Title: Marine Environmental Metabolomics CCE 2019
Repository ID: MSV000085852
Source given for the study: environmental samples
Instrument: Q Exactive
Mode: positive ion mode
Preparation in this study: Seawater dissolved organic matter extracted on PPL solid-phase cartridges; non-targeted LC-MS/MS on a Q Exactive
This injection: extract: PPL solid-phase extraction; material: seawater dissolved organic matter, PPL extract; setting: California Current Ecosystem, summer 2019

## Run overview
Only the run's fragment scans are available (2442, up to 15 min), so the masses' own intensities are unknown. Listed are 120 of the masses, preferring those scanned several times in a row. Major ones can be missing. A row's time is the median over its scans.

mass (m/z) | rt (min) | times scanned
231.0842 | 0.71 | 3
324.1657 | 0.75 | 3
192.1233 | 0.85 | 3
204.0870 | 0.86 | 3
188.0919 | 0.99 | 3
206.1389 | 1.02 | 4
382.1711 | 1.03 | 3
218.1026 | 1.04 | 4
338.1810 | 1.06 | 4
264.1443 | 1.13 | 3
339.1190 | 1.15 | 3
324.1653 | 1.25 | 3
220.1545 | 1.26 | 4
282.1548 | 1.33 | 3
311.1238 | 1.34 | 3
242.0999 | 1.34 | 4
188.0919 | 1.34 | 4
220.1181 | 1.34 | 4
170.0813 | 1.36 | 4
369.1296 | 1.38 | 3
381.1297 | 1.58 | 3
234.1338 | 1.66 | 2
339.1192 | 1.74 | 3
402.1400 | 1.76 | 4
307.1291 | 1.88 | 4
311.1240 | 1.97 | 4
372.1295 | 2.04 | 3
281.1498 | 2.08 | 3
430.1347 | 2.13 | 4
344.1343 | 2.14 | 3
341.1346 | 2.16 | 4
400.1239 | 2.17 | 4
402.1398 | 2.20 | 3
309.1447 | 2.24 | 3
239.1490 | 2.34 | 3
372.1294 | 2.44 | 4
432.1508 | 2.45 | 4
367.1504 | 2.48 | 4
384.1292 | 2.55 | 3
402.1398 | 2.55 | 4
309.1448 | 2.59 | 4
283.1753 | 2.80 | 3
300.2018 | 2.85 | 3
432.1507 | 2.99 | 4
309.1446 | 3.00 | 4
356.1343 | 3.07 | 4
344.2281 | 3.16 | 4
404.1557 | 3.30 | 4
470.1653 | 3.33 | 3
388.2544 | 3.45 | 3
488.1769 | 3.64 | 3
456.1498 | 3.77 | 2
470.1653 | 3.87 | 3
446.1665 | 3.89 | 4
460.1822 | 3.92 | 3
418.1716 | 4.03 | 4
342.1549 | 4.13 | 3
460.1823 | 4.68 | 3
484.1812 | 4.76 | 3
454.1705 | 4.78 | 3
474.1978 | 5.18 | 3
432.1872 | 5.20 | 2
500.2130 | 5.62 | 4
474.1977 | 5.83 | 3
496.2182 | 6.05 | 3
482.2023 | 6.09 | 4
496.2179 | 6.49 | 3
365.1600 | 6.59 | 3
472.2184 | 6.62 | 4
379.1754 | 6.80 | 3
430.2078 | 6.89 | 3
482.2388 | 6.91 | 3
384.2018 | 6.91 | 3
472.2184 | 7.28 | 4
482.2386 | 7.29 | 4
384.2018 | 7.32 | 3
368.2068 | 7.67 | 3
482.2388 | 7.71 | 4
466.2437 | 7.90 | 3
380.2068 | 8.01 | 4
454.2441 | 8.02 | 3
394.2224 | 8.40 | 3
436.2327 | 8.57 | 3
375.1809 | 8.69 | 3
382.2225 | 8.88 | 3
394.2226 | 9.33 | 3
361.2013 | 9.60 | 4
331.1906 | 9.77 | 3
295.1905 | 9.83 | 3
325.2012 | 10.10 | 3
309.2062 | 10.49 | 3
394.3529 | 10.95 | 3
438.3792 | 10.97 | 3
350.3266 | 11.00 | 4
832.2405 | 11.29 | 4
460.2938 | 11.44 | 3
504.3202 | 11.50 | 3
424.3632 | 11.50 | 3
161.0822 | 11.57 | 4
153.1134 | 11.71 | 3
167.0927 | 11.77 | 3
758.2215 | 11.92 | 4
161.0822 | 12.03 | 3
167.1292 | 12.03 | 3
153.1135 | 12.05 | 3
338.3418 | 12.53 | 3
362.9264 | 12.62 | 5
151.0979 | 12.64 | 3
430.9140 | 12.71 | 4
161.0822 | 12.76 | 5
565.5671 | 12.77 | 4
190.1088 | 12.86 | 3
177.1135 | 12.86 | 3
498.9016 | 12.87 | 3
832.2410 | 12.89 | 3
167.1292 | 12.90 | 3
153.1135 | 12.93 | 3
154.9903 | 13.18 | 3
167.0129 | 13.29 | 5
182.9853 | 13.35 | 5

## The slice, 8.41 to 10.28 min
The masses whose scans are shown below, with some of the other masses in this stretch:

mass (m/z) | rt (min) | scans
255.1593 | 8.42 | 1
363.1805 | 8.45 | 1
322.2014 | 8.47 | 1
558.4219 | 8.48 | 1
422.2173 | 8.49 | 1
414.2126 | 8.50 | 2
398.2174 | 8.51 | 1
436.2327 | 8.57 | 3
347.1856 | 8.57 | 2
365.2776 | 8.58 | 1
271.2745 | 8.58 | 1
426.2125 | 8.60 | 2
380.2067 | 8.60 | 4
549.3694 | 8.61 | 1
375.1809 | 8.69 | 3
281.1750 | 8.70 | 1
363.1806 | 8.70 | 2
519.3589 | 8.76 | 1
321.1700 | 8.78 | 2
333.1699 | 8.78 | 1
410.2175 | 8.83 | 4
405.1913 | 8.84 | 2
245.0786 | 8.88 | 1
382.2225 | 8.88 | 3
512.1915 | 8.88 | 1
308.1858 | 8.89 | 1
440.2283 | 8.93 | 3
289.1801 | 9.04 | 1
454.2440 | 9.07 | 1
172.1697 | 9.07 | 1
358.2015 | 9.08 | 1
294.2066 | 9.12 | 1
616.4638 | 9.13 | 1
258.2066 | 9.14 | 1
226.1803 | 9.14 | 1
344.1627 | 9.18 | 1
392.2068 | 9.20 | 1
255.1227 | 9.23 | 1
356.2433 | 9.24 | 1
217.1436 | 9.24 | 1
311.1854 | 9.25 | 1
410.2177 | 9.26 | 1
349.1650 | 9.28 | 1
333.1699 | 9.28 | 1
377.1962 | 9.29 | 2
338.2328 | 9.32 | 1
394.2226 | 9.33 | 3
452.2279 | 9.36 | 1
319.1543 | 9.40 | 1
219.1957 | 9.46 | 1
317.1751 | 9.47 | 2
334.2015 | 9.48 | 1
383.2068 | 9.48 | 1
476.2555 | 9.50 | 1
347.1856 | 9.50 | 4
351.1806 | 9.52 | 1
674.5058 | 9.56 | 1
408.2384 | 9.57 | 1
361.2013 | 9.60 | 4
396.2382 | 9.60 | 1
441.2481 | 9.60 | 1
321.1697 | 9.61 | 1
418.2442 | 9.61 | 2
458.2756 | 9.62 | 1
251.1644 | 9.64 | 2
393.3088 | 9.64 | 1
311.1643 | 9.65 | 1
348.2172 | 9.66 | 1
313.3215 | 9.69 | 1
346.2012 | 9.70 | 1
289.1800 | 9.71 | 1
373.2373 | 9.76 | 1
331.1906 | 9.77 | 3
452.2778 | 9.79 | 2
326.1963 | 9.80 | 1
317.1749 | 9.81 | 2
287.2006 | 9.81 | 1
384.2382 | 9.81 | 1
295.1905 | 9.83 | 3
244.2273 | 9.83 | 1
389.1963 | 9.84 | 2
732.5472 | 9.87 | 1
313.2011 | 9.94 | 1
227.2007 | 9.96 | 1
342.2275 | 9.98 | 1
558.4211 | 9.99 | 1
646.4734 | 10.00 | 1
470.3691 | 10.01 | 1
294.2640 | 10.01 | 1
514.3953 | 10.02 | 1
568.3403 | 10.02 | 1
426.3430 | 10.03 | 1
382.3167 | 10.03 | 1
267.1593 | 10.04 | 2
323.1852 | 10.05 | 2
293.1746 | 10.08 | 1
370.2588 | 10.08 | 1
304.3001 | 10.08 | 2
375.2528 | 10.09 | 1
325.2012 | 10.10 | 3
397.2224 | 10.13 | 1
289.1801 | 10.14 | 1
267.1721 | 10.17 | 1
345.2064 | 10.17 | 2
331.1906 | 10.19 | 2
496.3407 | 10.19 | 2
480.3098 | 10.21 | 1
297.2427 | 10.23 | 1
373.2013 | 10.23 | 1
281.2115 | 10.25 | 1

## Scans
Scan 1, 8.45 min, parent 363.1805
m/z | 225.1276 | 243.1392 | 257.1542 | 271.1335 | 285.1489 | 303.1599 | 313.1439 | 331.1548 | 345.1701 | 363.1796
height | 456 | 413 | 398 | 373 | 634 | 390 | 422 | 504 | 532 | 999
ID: Ion formula C20H27O6+; adduct and structure open. Estimated probability 1.00.
Peak formulas, by exact mass: 363.1796 precursor; 345.1701 C20H25O5+ (loss of H2O); 331.1548 C19H23O5+ (loss of CH4O); 313.1439 C19H21O4+; 303.1599 C18H23O4+ (loss of C2H4O2); 285.1489 C18H21O3+ (loss of C2H6O3); 271.1335 C17H19O3+ (loss of C3H8O3); 257.1542 C17H21O2+ (loss of C3H6O4); 243.1392 C16H19O2+ (loss of C4H8O4); 225.1276 C16H17O+ (loss of C4H10O5)

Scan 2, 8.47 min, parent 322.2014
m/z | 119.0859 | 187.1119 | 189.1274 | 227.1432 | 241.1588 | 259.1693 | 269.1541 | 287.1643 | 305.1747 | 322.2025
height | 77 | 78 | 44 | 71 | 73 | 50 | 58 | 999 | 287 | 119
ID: Likely formula C18H24O4 ([M+NH4]+, ion C18H28NO4+). Estimated probability 0.99.
Candidates for C18H24O4 [M+NH4]+, with the chance of each: CC1=CC(=O)C(C)(CCC(=O)O)C2C3CC4CC12CC4(C)O3: 14%; CC(C=CC1(O)C(C)=C(C2CC2)C(=O)CC1(C)C)=CC(=O)O: 13%; C=CCC1=C(C)C(O)(C=CC(C)=CC(=O)O)C(C)(C)CC1=O: 6%; CC12CCC34CC3(CC(=O)O)C(=O)CCC4C1(C)CCC2=O: 6%; none of these: 61%
Peak formulas, by exact mass: 322.2025 precursor; 287.1643 C18H23O3+ (loss of H2O + NH3); 269.1541 C18H21O2+ (loss of 2 H2O + NH3); 241.1588 C17H21O+; 227.1432 C16H19O+; 189.1274 C13H17O+ (loss of C5H11NO3); 187.1119 C13H15O+ (loss of C5H13NO3); 119.0859 C9H11+

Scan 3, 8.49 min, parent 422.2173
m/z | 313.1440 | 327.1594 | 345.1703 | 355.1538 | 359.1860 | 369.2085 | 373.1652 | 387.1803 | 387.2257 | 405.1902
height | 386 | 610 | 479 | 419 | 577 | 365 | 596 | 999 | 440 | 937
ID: Likely formula C22H28O7 ([M+NH4]+, ion C22H32NO7+). Estimated probability 0.97.
Peak formulas, by exact mass: 387.1803 C22H27O6+ (loss of H2O + NH3); 373.1652 C21H25O6+; 359.1860 C21H27O5+ (loss of CH5NO2); 345.1703 C20H25O5+ (loss of C2H7NO2); 327.1594 C20H23O4+; 313.1440 C19H21O4+

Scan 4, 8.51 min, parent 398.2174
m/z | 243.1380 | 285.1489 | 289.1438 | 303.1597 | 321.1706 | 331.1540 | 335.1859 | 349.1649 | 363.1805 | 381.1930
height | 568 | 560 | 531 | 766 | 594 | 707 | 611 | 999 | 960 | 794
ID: Likely formula C20H28O7 ([M+NH4]+, ion C20H32NO7+). Estimated probability 0.98.
Peak formulas, by exact mass: 381.1930 C20H29O7+ (loss of NH3); 363.1805 C20H27O6+ (loss of H2O + NH3); 349.1649 C19H25O6+; 335.1859 C19H27O5+ (loss of CH5NO2); 321.1706 C18H25O5+ (loss of C2H7NO2); 303.1597 C18H23O4+; 289.1438 C17H21O4+; 285.1489 C18H21O3+

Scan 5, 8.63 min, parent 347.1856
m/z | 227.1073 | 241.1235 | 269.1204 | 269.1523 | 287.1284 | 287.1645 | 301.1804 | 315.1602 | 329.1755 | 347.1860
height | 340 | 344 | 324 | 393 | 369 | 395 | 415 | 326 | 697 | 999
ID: Ion formula C20H27O5+; adduct and structure open. Estimated probability 1.00.
Peak formulas, by exact mass: 347.1860 precursor; 329.1755 C20H25O4+ (loss of H2O); 315.1602 C19H23O4+ (loss of CH4O); 301.1804 C19H25O3+ (loss of CH2O2); 287.1645 C18H23O3+ (loss of C2H4O2); 287.1284 C17H19O4+ (loss of C3H8O); 241.1235 C16H17O2+ (loss of C4H10O3); 227.1073 C15H15O2+ (loss of C5H12O3)

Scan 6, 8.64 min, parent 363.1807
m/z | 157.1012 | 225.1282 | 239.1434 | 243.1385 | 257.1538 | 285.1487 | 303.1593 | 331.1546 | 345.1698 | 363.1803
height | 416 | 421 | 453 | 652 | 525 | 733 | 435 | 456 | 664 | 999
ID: Ion formula C20H27O6+; adduct and structure open. Estimated probability 1.00.
Peak formulas, by exact mass: 363.1803 precursor; 345.1698 C20H25O5+ (loss of H2O); 331.1546 C19H23O5+ (loss of CH4O); 303.1593 C18H23O4+ (loss of C2H4O2); 285.1487 C18H21O3+ (loss of C2H6O3); 257.1538 C17H21O2+ (loss of C3H6O4); 243.1385 C16H19O2+ (loss of C4H8O4); 239.1434 C17H19O+ (loss of C3H8O5); 225.1282 C16H17O+ (loss of C4H10O5); 157.1012 C12H13+

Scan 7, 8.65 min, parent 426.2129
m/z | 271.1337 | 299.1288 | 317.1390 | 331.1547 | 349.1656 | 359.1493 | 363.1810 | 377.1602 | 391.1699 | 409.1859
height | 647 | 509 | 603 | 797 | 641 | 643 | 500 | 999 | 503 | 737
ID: Likely formula C21H28O8 ([M+NH4]+, ion C21H32NO8+). Estimated probability 0.93.
Peak formulas, by exact mass: 409.1859 C21H29O8+ (loss of NH3); 377.1602 C20H25O7+; 363.1810 C20H27O6+ (loss of CH5NO2); 359.1493 C20H23O6+; 349.1656 C19H25O6+ (loss of C2H7NO2); 331.1547 C19H23O5+; 317.1390 C18H21O5+; 299.1288 C18H19O4+

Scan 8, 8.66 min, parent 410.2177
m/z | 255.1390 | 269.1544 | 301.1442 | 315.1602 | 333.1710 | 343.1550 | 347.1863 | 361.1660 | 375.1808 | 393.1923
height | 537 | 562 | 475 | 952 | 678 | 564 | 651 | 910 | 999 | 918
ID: Likely formula C21H28O7 ([M+NH4]+, ion C21H32NO7+). Estimated probability 0.97.
Peak formulas, by exact mass: 393.1923 C21H29O7+ (loss of NH3); 375.1808 C21H27O6+ (loss of H2O + NH3); 361.1660 C20H25O6+; 347.1863 C20H27O5+ (loss of CH5NO2); 343.1550 C20H23O5+; 333.1710 C19H25O5+ (loss of C2H7NO2); 315.1602 C19H23O4+; 301.1442 C18H21O4+; 269.1544 C18H21O2+

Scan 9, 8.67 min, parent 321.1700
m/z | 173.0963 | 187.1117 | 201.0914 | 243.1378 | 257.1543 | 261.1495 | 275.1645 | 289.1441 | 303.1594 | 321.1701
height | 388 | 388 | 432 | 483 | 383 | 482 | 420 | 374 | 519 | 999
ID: Likely formula C18H24O5 ([M+H]+, ion C18H25O5+). Estimated probability 0.85.
Peak formulas, by exact mass: 321.1701 precursor; 303.1594 C18H23O4+ (loss of H2O); 289.1441 C17H21O4+ (loss of CH4O); 275.1645 C17H23O3+ (loss of CH2O2); 261.1495 C16H21O3+ (loss of C2H4O2); 257.1543 C17H21O2+ (loss of CH2O2 + H2O); 201.0914 C13H13O2+ (loss of C5H12O3); 187.1117 C13H15O+ (loss of C5H10O4); 173.0963 C12H13O+ (loss of C6H12O4)

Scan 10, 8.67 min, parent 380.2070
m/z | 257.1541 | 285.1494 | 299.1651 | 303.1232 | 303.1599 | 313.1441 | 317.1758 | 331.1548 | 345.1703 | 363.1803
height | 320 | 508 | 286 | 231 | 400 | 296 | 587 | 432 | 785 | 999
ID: Likely formula C20H26O6 ([M+NH4]+, ion C20H30NO6+). Estimated probability 0.98.
Peak formulas, by exact mass: 363.1803 C20H27O6+ (loss of NH3); 345.1703 C20H25O5+ (loss of H2O + NH3); 331.1548 C19H23O5+; 317.1758 C19H25O4+ (loss of CH5NO2); 313.1441 C19H21O4+; 303.1599 C18H23O4+ (loss of C2H7NO2); 303.1232 C17H19O5+; 299.1651 C19H23O3+; 285.1494 C18H21O3+; 257.1541 C17H21O2+ (loss of C3H9NO4)

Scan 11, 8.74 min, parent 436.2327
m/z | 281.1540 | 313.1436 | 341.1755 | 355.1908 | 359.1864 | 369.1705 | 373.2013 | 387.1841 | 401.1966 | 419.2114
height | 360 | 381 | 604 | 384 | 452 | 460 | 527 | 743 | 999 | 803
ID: Likely formula C23H30O7 ([M+NH4]+, ion C23H34NO7+). Estimated probability 0.94.
Peak formulas, by exact mass: 401.1966 C23H29O6+ (loss of H2O + NH3); 373.2013 C22H29O5+ (loss of CH5NO2); 369.1705 C22H25O5+; 359.1864 C21H27O5+ (loss of C2H7NO2); 355.1908 C22H27O4+; 341.1755 C21H25O4+

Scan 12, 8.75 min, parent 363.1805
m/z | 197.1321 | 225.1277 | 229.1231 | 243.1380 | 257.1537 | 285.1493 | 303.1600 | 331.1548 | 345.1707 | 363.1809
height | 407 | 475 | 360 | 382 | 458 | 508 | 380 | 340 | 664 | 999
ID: Ion formula C20H27O6+; adduct and structure open. Estimated probability 1.00.
Peak formulas, by exact mass: 363.1809 precursor; 345.1707 C20H25O5+ (loss of H2O); 331.1548 C19H23O5+ (loss of CH4O); 303.1600 C18H23O4+ (loss of C2H4O2); 285.1493 C18H21O3+ (loss of C2H6O3); 257.1537 C17H21O2+ (loss of C3H6O4); 243.1380 C16H19O2+ (loss of C4H8O4); 229.1231 C15H17O2+ (loss of C5H10O4); 225.1277 C16H17O+ (loss of C4H10O5)

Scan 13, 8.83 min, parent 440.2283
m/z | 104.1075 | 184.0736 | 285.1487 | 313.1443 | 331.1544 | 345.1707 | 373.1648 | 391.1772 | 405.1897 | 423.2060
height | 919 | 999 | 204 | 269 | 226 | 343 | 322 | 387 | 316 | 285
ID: Candidate ion formulas, none certain: C22H34NO8+, score 0.66. If C22H34NO8+: fragments: 391.1772 C21H27O7+, 373.1648 C21H25O6+, 345.1707 C20H25O5+, 331.1544 C19H23O5+, 313.1443 C19H21O4+.

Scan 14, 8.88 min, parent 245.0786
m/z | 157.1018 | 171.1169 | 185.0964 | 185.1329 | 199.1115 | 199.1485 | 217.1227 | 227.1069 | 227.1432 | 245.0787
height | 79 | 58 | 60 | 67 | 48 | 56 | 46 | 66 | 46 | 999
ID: Ion formula probably C12H14NaO4+.

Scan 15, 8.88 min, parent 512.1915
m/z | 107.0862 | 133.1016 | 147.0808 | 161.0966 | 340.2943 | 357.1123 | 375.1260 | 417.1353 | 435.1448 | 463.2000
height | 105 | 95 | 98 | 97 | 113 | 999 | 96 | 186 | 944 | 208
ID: Fragments with one fitting formula: 133.1016 C10H13+, 107.0862 C8H11+.

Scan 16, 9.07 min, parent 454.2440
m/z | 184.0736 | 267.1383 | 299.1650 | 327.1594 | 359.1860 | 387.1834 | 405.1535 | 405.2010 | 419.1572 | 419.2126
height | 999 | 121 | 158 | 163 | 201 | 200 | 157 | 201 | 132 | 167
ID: No confident match or formula.

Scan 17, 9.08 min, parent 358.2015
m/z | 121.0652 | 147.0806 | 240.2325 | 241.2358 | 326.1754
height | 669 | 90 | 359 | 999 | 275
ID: Ion formula probably C21H28NO4+. Another ion of the same compound would help confirm this. Some main peaks are unassigned, so the spectrum may be mixed.

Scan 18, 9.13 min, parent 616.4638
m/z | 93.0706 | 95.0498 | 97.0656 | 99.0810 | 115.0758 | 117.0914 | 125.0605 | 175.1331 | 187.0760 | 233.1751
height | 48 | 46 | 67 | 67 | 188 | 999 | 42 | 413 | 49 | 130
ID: Likely PPG (10), CC(O)COC(C)COC(C)COC(C)COC(C)COC(C)COC(C)COC(C)COC(C)COC(C)CO or a close isomer (C30H62O11, [M+NH4]+). Estimated probability 0.84. Class: Organooxygen compounds.
Candidates for C30H62O11 [M+NH4]+, with the chance of each: PPG (10), CC(O)COC(C)COC(C)COC(C)COC(C)COC(C)COC(C)COC(C)COC(C)COC(C)CO: 21%; none of these: 79%
Peak formulas, by exact mass: 233.1751 C12H25O4+; 187.0760 C12H11O2+; 175.1331 C9H19O3+; 125.0605 C7H9O2+; 117.0914 C6H13O2+; 115.0758 C6H11O2+; 99.0810 C6H11O+; 97.0656 C6H9O+; 95.0498 C6H7O+; 93.0706 C7H9+

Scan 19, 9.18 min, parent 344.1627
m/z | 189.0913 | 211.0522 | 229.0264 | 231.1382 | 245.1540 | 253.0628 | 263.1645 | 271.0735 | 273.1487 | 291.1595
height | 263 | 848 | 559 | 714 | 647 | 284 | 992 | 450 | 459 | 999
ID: Unknown.

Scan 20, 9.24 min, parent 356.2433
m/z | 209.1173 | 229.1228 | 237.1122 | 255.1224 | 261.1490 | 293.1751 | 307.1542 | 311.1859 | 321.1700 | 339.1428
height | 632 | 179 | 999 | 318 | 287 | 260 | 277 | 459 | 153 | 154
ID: Ion formula probably C19H34NO5+.

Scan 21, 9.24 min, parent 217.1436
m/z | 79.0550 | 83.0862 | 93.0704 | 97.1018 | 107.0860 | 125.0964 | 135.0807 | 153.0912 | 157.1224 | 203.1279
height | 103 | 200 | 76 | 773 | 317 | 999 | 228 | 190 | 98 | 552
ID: [M+H]+ of C11H20O4, probably Dimethyl azelate, COC(=O)CCCCCCCC(=O)OC. Estimated probability 0.71. Class: Fatty Acyls.
Candidates for C11H20O4 [M+H]+, with the chance of each: Dimethyl azelate, COC(=O)CCCCCCCC(=O)OC: 71%; 10-Methoxy-10-oxodecanoic acid, COC(=O)CCCCCCCCC(=O)O: 4%; none of these: 25%
Peak formulas, by exact mass: 203.1279 C10H19O4+ (loss of CH2); 157.1224 C9H17O2+ from *CCCCCCCC(=O)OC; 153.0912 C9H13O2+; 135.0807 C9H11O+; 125.0964 C8H13O+ (loss of C3H8O3); 107.0860 C8H11+; 97.1018 C7H13+ (loss of C4H8O4); 93.0704 C7H9+; 83.0862 C6H11+ (loss of C5H10O4); 79.0550 C6H7+

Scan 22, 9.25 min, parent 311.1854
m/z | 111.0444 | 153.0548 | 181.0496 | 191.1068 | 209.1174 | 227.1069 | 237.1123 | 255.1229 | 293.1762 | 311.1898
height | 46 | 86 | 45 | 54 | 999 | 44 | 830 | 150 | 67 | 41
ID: Ion formula probably C17H27O5+. Estimated probability 0.83.
Peak formulas, by exact mass: 311.1898 precursor; 293.1762 C17H25O4+ (loss of H2O); 255.1229 C13H19O5+ (loss of C4H8); 237.1123 C13H17O4+ (loss of C4H10O); 227.1069 C15H15O2+; 209.1174 C12H17O3+ (loss of C5H10O2); 191.1068 C12H15O2+ (loss of C5H12O3); 181.0496 C9H9O4+ (loss of C8H18O); 153.0548 C8H9O3+ (loss of C9H18O2); 111.0444 C6H7O2+

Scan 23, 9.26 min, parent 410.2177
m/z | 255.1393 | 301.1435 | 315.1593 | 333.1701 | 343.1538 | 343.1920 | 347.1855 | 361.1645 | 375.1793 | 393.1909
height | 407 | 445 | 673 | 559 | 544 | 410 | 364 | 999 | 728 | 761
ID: Likely formula C21H28O7 ([M+NH4]+, ion C21H32NO7+). Estimated probability 0.97.
Peak formulas, by exact mass: 393.1909 C21H29O7+ (loss of NH3); 347.1855 C20H27O5+ (loss of CH5NO2); 333.1701 C19H25O5+ (loss of C2H7NO2); 315.1593 C19H23O4+; 301.1435 C18H21O4+

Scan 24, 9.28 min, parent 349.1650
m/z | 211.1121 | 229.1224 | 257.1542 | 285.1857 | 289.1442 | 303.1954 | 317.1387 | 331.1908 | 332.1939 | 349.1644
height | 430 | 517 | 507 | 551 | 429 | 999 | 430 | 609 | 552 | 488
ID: Ion formula C19H25O6+; adduct and structure open. Estimated probability 0.99.
Peak formulas, by exact mass: 349.1644 precursor; 317.1387 C18H21O5+ (loss of CH4O); 289.1442 C17H21O4+ (loss of C2H4O2); 257.1542 C17H21O2+ (loss of C2H4O4); 229.1224 C15H17O2+ (loss of C4H8O4); 211.1121 C15H15O+ (loss of C4H10O5)

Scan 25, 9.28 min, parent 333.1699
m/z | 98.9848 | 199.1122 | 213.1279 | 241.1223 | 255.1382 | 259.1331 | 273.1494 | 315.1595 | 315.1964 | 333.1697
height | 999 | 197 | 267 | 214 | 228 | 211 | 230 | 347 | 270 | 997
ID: Ion formula C19H25O5+; adduct and structure open. Estimated probability 1.00.
Peak formulas, by exact mass: 333.1697 precursor; 315.1595 C19H23O4+ (loss of H2O); 273.1494 C17H21O3+ (loss of C2H4O2); 259.1331 C16H19O3+ (loss of C3H6O2); 255.1382 C17H19O2+ (loss of C2H6O3); 213.1279 C15H17O+ (loss of C4H8O4); 199.1122 C14H15O+ (loss of C5H10O4)

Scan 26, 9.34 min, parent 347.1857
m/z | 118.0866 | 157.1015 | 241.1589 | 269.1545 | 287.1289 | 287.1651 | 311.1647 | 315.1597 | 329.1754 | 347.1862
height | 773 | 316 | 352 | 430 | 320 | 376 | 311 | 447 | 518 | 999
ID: Ion formula C20H27O5+; adduct and structure open. Estimated probability 1.00.
Peak formulas, by exact mass: 347.1862 precursor; 329.1754 C20H25O4+ (loss of H2O); 315.1597 C19H23O4+ (loss of CH4O); 311.1647 C20H23O3+ (loss of 2 H2O); 287.1651 C18H23O3+ (loss of C2H4O2); 287.1289 C17H19O4+ (loss of C3H8O); 269.1545 C18H21O2+ (loss of C2H6O3); 241.1589 C17H21O+ (loss of C3H6O4); 157.1015 C12H13+ (loss of C8H14O5)

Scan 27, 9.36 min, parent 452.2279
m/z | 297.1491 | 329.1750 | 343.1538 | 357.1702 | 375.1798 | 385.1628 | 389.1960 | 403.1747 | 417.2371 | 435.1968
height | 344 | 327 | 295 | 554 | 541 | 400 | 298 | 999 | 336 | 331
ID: Likely formula C23H30O8 ([M+NH4]+, ion C23H34NO8+).

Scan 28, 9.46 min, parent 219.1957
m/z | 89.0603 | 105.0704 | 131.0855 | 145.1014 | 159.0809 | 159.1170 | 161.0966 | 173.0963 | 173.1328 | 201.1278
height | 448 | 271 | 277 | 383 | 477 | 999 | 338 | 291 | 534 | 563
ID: Ion formula C12H27O3+; adduct and structure open. This scan alone may not settle the call.

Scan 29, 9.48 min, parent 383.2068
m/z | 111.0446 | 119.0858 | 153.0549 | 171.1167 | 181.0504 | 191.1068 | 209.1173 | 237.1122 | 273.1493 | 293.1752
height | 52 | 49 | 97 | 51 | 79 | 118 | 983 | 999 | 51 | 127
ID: Ion formula probably C20H31O7+. Estimated probability 0.72.
Peak formulas, by exact mass: 293.1752 C17H25O4+ (loss of C3H6O3); 273.1493 C17H21O3+; 237.1122 C13H17O4+ (loss of C7H14O3); 209.1173 C12H17O3+ (loss of C8H14O4); 191.1068 C12H15O2+ (loss of C8H16O5); 181.0504 C9H9O4+; 171.1167 C13H15+; 153.0549 C8H9O3+; 119.0858 C9H11+; 111.0446 C6H7O2+

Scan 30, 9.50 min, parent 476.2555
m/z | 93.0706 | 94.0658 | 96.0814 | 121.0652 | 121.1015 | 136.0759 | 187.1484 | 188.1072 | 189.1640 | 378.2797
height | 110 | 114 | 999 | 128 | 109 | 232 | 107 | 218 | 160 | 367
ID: Losses from the precursor: H3PO4 to 378.2797. Fragments with one fitting formula: 136.0759 C8H10NO+, 121.1015 C9H13+, 121.0652 C8H9O+, 96.0814 C6H10N+, 94.0658 C6H8N+, 93.0706 C7H9+. Commonly read as 136.0759 (tyrosine immonium), though other structures fit. Candidate ion formulas, none certain: C26H39NO5P+, score 0.18.

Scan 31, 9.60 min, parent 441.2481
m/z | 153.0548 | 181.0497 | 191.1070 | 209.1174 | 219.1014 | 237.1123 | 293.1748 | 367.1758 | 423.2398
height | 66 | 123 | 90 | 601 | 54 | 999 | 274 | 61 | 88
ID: Ion formula probably C23H37O8+. Estimated probability 0.80.
Peak formulas, by exact mass: 423.2398 C23H35O7+ (loss of H2O); 367.1758 C19H27O7+ (loss of C4H10O); 293.1748 C17H25O4+ (loss of C6H12O4); 237.1123 C13H17O4+; 209.1174 C12H17O3+; 191.1070 C12H15O2+; 181.0497 C9H9O4+; 153.0548 C8H9O3+

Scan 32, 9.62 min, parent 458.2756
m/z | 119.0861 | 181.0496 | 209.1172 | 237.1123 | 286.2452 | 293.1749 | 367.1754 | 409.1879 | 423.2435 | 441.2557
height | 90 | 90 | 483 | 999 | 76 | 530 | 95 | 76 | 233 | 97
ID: Likely formula C23H36O8 ([M+NH4]+, ion C23H40NO8+). Estimated probability 0.75.
Peak formulas, by exact mass: 293.1749 C17H25O4+ (loss of C6H15NO4); 237.1123 C13H17O4+; 209.1172 C12H17O3+; 181.0496 C9H9O4+; 119.0861 C9H11+

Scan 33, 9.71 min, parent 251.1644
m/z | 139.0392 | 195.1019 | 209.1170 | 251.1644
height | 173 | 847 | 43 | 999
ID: [M+H]+ of C15H22O3; best candidate, uncertain: 3,5-Di-Tert-Butyl-4-Hydroxybenzoic Acid, CC(C)(C)c1cc(C(=O)O)cc(C(C)(C)C)c1O. Estimated probability 0.57. Class: Benzene and substituted derivatives.
Candidates for C15H22O3 [M+H]+, with the chance of each: 3,5-Di-Tert-Butyl-4-Hydroxybenzoic Acid, CC(C)(C)c1cc(C(=O)O)cc(C(C)(C)C)c1O: 57%; none of these: 43%
Peak formulas, by exact mass: 251.1644 precursor; 195.1019 C11H15O3+ (loss of C4H8); 139.0392 C7H7O3+ (loss of C8H16)

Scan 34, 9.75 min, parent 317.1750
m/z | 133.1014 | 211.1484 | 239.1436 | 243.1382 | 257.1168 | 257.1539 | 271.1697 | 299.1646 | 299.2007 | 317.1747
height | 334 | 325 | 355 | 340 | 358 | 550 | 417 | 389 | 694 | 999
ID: Likely formula C19H24O4 ([M+H]+, ion C19H25O4+). Estimated probability 0.72.
Peak formulas, by exact mass: 317.1747 precursor; 299.1646 C19H23O3+ (loss of H2O); 271.1697 C18H23O2+ (loss of CH2O2); 257.1539 C17H21O2+ (loss of C2H4O2); 243.1382 C16H19O2+ (loss of C3H6O2); 239.1436 C17H19O+ (loss of C2H6O3); 211.1484 C16H19+ (loss of C3H6O4); 133.1014 C10H13+ (loss of C9H12O4)

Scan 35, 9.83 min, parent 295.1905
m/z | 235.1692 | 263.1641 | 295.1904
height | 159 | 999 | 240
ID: Likely formula C17H26O4 ([M+H]+, ion C17H27O4+).

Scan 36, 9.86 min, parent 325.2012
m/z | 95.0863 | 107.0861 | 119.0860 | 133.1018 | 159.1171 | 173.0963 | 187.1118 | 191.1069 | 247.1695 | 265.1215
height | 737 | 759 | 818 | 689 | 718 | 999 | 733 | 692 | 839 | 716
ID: Ion formula probably C18H29O5+. Estimated probability 0.80.
Peak formulas, by exact mass: 247.1695 C16H23O2+ (loss of C2H6O3); 191.1069 C12H15O2+ (loss of C6H14O3); 173.0963 C12H13O+; 159.1171 C12H15+ (loss of C6H14O5); 133.1018 C10H13+ (loss of C8H16O5); 119.0860 C9H11+; 107.0861 C8H11+; 95.0863 C7H11+

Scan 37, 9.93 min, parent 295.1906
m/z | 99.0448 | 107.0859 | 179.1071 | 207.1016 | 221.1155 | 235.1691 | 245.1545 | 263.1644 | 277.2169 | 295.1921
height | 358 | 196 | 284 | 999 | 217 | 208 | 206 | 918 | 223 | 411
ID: Likely formula C17H26O4 ([M+H]+, ion C17H27O4+). Estimated probability 0.83.
Peak formulas, by exact mass: 295.1921 precursor; 263.1644 C16H23O3+ (loss of CH4O); 245.1545 C16H21O2+; 207.1016 C12H15O3+ (loss of C5H12O); 179.1071 C11H15O2+ (loss of C6H12O2); 107.0859 C8H11+ (loss of C9H16O4); 99.0448 C5H7O2+ (loss of C12H20O2)

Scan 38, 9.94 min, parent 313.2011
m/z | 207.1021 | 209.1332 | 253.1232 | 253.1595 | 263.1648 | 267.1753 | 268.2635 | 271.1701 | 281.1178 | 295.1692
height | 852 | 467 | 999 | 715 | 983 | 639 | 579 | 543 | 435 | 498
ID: Likely formula C17H28O5 ([M+H]+, ion C17H29O5+).

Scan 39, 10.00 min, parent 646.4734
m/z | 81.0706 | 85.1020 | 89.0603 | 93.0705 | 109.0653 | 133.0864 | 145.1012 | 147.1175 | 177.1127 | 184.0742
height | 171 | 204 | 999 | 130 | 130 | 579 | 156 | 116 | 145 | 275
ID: Likely formula C31H64O12 ([M+NH4]+, ion C31H68NO12+). Estimated probability 0.92. Class: Organooxygen compounds.
Candidates for C31H64O12 [M+NH4]+, with the chance of each: CCCCCCCCCOCCOCCOCCOCCOCCOCCOCCOCCOCCOCCOCCO: 27%; none of these: 73%
Peak formulas, by exact mass: 177.1127 C8H17O4+; 147.1175 C11H15+; 145.1012 C11H13+; 133.0864 C6H13O3+; 109.0653 C7H9O+; 93.0705 C7H9+; 89.0603 C4H9O2+; 85.1020 C6H13+; 81.0706 C6H9+

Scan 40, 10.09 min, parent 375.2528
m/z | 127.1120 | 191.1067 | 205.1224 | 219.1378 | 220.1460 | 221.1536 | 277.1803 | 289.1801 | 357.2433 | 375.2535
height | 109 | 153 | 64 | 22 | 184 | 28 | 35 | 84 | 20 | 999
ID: Ion formula C23H35O4+; adduct and structure open. Estimated probability 1.00.
Peak formulas, by exact mass: 375.2535 precursor; 357.2433 C23H33O3+ (loss of H2O); 289.1801 C18H25O3+ (loss of C5H10O); 277.1803 C17H25O3+ (loss of C6H10O); 221.1536 C14H21O2+ (loss of C9H14O2); 220.1460 C14H20O2+•; 205.1224 C13H17O2+ (loss of C10H18O2); 191.1067 C12H15O2+ (loss of C11H20O2); 127.1120 C8H15O+

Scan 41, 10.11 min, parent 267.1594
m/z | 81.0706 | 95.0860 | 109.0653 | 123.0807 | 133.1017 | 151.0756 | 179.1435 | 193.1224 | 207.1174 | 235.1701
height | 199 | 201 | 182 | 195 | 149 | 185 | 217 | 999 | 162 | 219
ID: Likely formula C15H22O4 ([M+H]+, ion C15H23O4+). This scan alone may not settle the call. Estimated probability 0.84.
Peak formulas, by exact mass: 193.1224 C12H17O2+ (loss of C3H6O2); 179.1435 C12H19O+ (loss of C3H4O3); 151.0756 C9H11O2+ (loss of C6H12O2); 133.1017 C10H13+ (loss of C5H10O4); 123.0807 C8H11O+ (loss of C7H12O3); 109.0653 C7H9O+ (loss of C8H14O3); 95.0860 C7H11+ (loss of C8H12O4); 81.0706 C6H9+ (loss of C9H14O4)

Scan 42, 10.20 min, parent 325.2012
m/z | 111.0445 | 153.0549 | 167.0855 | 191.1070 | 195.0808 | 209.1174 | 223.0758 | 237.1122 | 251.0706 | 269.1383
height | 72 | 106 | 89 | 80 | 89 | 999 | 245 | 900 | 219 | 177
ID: Likely formula C18H28O5 ([M+H]+, ion C18H29O5+). This scan alone may not settle the call. Estimated probability 0.70.
Peak formulas, by exact mass: 237.1122 C13H17O4+ (loss of C5H12O); 209.1174 C12H17O3+ (loss of C6H12O2); 191.1070 C12H15O2+ (loss of C6H14O3); 167.0855 C13H11+; 153.0549 C8H9O3+ (loss of C10H20O2); 111.0445 C6H7O2+

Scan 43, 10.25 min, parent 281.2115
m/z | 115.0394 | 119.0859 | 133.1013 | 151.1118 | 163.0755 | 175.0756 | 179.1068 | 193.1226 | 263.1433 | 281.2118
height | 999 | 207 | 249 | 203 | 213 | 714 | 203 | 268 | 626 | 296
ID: Ion formula probably C17H29O3+. Estimated probability 0.81.
Peak formulas, by exact mass: 281.2118 precursor; 193.1226 C12H17O2+ (loss of C5H12O); 179.1068 C11H15O2+ (loss of C6H14O); 151.1118 C10H15O+ (loss of C7H14O2); 133.1013 C10H13+ (loss of C7H16O3); 119.0859 C9H11+ (loss of C8H18O3); 115.0394 C5H7O3+ (loss of C12H22)

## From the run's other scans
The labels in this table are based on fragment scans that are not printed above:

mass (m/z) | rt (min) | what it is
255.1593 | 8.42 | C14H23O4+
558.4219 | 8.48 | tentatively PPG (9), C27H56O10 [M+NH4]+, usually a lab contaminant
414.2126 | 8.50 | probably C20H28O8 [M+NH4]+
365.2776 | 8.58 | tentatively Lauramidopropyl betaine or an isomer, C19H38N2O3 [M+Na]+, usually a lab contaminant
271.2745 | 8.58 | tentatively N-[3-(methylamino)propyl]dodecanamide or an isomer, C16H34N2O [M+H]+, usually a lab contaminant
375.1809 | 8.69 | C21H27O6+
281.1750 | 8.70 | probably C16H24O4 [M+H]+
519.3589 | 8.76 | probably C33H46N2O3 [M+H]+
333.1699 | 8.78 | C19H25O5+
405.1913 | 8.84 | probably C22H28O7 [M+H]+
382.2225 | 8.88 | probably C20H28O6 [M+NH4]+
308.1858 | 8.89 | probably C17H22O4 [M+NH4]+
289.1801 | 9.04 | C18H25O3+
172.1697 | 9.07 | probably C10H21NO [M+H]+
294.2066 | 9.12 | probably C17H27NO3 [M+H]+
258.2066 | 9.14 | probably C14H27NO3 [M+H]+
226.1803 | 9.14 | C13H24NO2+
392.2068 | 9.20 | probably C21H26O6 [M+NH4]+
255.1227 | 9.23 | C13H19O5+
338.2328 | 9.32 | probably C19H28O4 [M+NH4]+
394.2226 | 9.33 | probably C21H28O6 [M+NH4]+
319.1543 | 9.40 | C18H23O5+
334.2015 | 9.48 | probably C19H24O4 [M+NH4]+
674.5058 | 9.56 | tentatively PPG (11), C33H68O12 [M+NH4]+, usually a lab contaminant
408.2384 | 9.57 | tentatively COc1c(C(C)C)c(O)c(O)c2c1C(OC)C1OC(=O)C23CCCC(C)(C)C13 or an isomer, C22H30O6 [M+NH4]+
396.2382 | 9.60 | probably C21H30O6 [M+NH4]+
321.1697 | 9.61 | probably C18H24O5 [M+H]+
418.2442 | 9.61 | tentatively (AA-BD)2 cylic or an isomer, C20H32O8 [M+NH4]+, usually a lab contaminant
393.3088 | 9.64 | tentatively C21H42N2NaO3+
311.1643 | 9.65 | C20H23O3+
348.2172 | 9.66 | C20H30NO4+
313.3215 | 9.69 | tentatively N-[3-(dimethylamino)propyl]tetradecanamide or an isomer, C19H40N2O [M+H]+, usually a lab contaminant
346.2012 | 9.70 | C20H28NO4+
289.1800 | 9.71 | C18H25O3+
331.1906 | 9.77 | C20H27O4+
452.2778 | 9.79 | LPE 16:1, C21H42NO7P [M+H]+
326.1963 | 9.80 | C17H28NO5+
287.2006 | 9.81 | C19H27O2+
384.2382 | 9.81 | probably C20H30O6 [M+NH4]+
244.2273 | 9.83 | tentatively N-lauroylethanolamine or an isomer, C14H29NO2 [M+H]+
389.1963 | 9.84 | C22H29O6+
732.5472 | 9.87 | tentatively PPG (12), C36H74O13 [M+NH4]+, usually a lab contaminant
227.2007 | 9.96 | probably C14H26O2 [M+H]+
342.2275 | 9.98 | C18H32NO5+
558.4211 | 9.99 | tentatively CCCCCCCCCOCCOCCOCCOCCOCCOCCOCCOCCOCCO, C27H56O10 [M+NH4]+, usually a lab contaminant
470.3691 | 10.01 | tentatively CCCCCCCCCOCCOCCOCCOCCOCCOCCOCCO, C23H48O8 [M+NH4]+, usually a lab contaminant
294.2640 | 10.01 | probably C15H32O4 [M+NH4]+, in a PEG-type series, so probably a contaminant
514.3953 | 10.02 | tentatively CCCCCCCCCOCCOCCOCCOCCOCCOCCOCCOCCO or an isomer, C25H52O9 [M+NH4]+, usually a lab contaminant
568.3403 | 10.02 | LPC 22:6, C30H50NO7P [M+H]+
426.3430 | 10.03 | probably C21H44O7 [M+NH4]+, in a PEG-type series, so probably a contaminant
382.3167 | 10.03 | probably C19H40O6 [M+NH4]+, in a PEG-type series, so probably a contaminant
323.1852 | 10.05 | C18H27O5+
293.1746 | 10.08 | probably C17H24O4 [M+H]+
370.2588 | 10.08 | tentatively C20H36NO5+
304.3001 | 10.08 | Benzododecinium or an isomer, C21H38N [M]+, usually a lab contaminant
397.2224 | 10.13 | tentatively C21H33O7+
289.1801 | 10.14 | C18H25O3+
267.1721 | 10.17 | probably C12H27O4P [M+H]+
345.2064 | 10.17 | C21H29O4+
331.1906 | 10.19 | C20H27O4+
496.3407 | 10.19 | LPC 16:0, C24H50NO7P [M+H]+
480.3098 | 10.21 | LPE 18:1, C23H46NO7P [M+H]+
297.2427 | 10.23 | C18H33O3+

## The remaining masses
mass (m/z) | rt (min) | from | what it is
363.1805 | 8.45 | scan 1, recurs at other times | C20H27O6+ (perhaps background, or a peak's tail)
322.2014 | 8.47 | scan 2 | probably C18H24O4 [M+NH4]+
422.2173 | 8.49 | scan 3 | probably C22H28O7 [M+NH4]+
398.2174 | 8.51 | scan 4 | probably C20H28O7 [M+NH4]+
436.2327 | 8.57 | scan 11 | probably C23H30O7 [M+NH4]+
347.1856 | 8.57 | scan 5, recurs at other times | C20H27O5+ (perhaps background, or a peak's tail)
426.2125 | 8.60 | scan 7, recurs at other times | probably C21H28O8 [M+NH4]+ (perhaps background, or a peak's tail)
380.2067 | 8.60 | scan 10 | probably C20H26O6 [M+NH4]+
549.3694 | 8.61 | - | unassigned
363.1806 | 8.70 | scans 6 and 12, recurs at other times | C20H27O6+ (perhaps background, or a peak's tail)
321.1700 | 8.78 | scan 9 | probably C18H24O5 [M+H]+
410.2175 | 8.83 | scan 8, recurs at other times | probably C21H28O7 [M+NH4]+ (perhaps background, or a peak's tail)
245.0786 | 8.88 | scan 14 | tentatively C12H14NaO4+
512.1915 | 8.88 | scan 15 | unassigned
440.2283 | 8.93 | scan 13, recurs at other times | unassigned (perhaps background, or a peak's tail)
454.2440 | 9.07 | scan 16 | unassigned
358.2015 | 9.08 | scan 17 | tentatively C21H28NO4+ (the spectrum may be mixed)
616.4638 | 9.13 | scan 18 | likely PPG (10) or an isomer, C30H62O11 [M+NH4]+, usually a lab contaminant
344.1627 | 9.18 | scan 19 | unassigned
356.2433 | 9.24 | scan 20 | tentatively C19H34NO5+
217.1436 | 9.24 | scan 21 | likely Dimethyl azelate, C11H20O4 [M+H]+
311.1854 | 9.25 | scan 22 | tentatively C17H27O5+
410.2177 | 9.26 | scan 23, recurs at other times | probably C21H28O7 [M+NH4]+ (perhaps background, or a peak's tail)
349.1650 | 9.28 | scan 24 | C19H25O6+
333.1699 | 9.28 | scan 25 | C19H25O5+
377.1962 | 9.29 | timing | probably [M+H]+ of the molecule that gives 394.2226 (C21H28O6)
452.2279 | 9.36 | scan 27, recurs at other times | probably C23H30O8 [M+NH4]+ (perhaps background, or a peak's tail)
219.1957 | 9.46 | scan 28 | probably C12H27O3+
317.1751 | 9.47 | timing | probably [M+H]+ of the molecule that gives 334.2015 (C19H24O4)
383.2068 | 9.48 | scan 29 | tentatively C20H31O7+
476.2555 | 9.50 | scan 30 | unassigned
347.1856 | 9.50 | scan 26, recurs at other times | C20H27O5+ (perhaps background, or a peak's tail)
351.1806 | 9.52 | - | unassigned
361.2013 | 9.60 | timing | probably [M+H-H2O]+ of the molecule that gives 396.2382 (C21H30O6)
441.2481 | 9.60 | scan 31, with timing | probably [M+H]+ of the molecule that gives 458.2756 (C23H36O8)
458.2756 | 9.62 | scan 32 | probably C23H36O8 [M+NH4]+
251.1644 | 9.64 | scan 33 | tentatively 3,5-Di-Tert-Butyl-4-Hydroxybenzoic Acid, C15H22O3 [M+H]+, usually a lab contaminant
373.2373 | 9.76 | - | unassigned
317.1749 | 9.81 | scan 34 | probably C19H24O4 [M+H]+
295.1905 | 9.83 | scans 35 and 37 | probably C17H26O4 [M+H]+
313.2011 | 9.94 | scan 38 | probably C17H28O5 [M+H]+
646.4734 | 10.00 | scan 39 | probably C31H64O12 [M+NH4]+, in a PEG-type series, so probably a contaminant
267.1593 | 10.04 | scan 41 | probably C15H22O4 [M+H]+
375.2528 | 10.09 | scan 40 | C23H35O4+
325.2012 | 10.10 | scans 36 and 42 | probably C18H28O5 [M+H]+
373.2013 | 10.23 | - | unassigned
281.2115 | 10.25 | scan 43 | tentatively C17H29O3+

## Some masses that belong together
- At 9.33 min, 2 masses probably come from one molecule, C21H28O6: 394.2226 [M+NH4]+ and 377.1962 [M+H]+.
- At 9.48 min, 2 masses probably come from one molecule, C19H24O4: 334.2015 [M+NH4]+ and 317.1751 [M+H]+.
- At 9.60 min, 2 masses probably come from one molecule, C21H30O6: 396.2382 [M+NH4]+ and 361.2013 [M+H-H2O]+.
- At 9.62 min, 2 masses probably come from one molecule, C23H36O8: 458.2756 [M+NH4]+ and 441.2481 [M+H]+.